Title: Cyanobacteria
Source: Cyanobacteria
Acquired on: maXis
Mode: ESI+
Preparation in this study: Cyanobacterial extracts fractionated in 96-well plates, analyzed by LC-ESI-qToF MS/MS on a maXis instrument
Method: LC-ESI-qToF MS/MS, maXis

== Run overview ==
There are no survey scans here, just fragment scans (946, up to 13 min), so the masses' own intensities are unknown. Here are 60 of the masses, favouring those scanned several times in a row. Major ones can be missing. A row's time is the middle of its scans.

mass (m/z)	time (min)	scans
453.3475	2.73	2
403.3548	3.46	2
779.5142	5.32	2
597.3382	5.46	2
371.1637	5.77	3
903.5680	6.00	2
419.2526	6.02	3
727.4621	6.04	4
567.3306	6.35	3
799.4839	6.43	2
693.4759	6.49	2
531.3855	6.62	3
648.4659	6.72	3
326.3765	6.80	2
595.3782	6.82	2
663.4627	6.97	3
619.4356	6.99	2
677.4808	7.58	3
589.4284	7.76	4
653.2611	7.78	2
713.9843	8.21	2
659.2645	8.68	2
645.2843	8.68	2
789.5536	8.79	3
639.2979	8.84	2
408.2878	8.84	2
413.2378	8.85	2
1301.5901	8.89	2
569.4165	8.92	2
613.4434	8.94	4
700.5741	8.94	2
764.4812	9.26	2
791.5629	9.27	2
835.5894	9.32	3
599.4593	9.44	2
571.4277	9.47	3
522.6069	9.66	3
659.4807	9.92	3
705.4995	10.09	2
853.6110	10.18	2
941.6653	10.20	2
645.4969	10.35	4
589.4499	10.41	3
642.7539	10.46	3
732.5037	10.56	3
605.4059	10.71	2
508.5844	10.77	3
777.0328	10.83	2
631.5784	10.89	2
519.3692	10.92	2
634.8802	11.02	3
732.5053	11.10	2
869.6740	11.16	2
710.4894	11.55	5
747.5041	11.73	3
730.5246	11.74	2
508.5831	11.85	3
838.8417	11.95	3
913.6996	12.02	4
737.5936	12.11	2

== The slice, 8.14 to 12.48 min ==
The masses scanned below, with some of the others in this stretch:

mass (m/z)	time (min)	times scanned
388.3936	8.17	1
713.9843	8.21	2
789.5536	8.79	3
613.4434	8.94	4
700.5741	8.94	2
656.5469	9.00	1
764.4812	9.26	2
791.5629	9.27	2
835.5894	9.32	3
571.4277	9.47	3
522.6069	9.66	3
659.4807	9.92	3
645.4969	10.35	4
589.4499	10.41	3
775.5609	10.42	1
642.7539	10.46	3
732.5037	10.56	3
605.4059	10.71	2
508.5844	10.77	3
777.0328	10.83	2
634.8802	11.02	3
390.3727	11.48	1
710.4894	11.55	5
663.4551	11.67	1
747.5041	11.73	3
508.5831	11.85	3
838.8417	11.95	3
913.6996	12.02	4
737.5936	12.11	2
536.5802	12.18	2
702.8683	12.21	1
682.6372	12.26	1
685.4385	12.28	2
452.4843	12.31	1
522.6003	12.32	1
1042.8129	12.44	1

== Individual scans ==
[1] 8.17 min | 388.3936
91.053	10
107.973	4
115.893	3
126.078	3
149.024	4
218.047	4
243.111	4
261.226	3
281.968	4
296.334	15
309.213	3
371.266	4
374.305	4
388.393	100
Tentatively N-Benzyldimethylstearyl ammonium, CCCCCCCCCCCCCCCCCC[N+](C)(C)Cc1ccccc1 or a related isomer (C27H50N, [M]+).

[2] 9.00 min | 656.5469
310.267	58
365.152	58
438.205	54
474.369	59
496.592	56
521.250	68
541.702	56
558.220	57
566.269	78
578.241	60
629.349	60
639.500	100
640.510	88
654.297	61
Ion formula probably C38H74NO7+. A better scan would help confirm this. Much of the strong signal is not assigned to this ion.

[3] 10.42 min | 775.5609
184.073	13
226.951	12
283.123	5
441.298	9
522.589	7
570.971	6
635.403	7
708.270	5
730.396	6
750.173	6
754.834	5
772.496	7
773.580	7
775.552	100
Ion formula probably C41H80N2O9P+.

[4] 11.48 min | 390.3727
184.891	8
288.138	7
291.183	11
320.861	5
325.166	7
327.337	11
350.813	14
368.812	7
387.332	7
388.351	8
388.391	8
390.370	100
Ion formula probably C24H49NNaO+. This ion alone may not settle the call.

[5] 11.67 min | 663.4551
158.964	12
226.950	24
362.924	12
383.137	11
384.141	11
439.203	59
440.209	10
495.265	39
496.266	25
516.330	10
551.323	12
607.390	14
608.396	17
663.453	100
Composition C42H64O4P+; not identified further. (p = 0.97).
Peak formulas, by exact mass: 383.137 C22H24O4P+; 439.203 C26H32O4P+; 495.265 C30H40O4P+ loss of C12H24; 551.323 C34H48O4P+ loss of C8H16; 607.390 C38H56O4P+ loss of C4H8; 663.453 C42H64O4P+ precursor
Candidates for C42H63O4P [M+H]+, with the chance of each: 0.18 Tris(2,4-di-tert-butylphenyl)phosphate, CC(C)(C)c1ccc(OP(=O)(Oc2ccc(C(C)(C)C)cc2C(C)(C)C)Oc2ccc(C(C)(C)C)cc2C(C)(C)C)c(C(C)(C)C)c1; 0.03 tris(2,6-ditert-butylphenyl) phosphate, CC(C)(C)c1cccc(C(C)(C)C)c1OP(=O)(Oc1c(C(C)(C)C)cccc1C(C)(C)C)Oc1c(C(C)(C)C)cccc1C(C)(C)C; 0.79 none of these

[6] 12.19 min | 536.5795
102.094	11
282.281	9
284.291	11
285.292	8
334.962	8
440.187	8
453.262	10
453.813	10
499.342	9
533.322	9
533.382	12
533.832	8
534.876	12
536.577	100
Ion formula probably C36H74NO+. A better scan would help confirm this.

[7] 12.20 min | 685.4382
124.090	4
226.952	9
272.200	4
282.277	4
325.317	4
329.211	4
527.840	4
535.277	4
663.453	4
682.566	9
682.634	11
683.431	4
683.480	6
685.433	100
Composition C42H63NaO4P+; not identified further. This ion alone may not settle the call.

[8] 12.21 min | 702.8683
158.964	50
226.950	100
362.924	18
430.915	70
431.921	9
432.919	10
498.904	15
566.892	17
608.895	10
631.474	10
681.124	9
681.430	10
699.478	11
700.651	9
Likely salt cluster ion. (p = 0.91)

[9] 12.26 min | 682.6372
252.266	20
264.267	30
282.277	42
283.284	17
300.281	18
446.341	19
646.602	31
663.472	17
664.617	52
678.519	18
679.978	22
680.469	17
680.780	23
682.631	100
Ion formula probably C42H84NO5+. Much of the strong signal is not assigned to this ion.

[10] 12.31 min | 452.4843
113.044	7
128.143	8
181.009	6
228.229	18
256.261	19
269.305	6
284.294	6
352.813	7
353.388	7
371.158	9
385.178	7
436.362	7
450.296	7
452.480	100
Ion formula probably C30H62NO+. A better scan would help confirm this.

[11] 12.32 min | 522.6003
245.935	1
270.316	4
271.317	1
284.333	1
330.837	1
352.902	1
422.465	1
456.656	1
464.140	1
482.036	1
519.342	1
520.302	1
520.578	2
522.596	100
Ion formula probably C36H76N+. A better scan would help confirm this.

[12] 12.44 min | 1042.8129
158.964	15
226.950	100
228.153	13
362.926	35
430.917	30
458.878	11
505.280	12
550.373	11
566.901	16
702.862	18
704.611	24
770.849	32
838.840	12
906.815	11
Ion formula probably C64H109NNaO8+. This ion alone may not settle the call. Much of the strong signal is not assigned to this ion.

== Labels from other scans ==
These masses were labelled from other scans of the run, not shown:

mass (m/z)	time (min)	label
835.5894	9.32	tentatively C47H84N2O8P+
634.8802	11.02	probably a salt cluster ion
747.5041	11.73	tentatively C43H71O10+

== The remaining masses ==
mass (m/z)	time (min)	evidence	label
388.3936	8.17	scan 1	tentatively N-Benzyldimethylstearyl ammonium or an isomer, C27H50N [M]+, usually a lab contaminant
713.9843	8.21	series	likely an ethoxylated polymer, one of a series 44.026 Da apart in neutral mass
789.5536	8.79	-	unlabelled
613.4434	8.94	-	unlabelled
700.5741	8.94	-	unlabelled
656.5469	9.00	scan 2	tentatively C38H74NO7+ (the spectrum may be mixed)
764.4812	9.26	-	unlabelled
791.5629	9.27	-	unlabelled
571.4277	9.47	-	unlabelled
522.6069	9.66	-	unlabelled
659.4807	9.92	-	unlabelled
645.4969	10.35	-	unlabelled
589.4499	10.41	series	likely an ethoxylated polymer, one of a series 44.026 Da apart in neutral mass
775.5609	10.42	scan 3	tentatively C41H80N2O9P+
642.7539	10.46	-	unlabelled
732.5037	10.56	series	likely an ethoxylated polymer, one of a series 44.026 Da apart in neutral mass
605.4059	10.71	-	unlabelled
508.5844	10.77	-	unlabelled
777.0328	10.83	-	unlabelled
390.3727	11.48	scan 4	tentatively C24H49NNaO+
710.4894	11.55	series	likely an ethoxylated polymer, one of a series 44.026 Da apart in neutral mass
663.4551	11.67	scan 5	C42H64O4P+
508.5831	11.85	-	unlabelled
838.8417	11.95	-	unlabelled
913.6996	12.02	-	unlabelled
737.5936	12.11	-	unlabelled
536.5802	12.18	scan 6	tentatively C36H74NO+
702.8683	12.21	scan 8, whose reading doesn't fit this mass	unlabelled
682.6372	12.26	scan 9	tentatively C42H84NO5+ (the spectrum may be mixed)
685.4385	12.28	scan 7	probably C42H63NaO4P+
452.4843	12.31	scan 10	tentatively C30H62NO+
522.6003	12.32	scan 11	tentatively C36H76N+
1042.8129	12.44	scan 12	tentatively C64H109NNaO8+ (the spectrum may be mixed)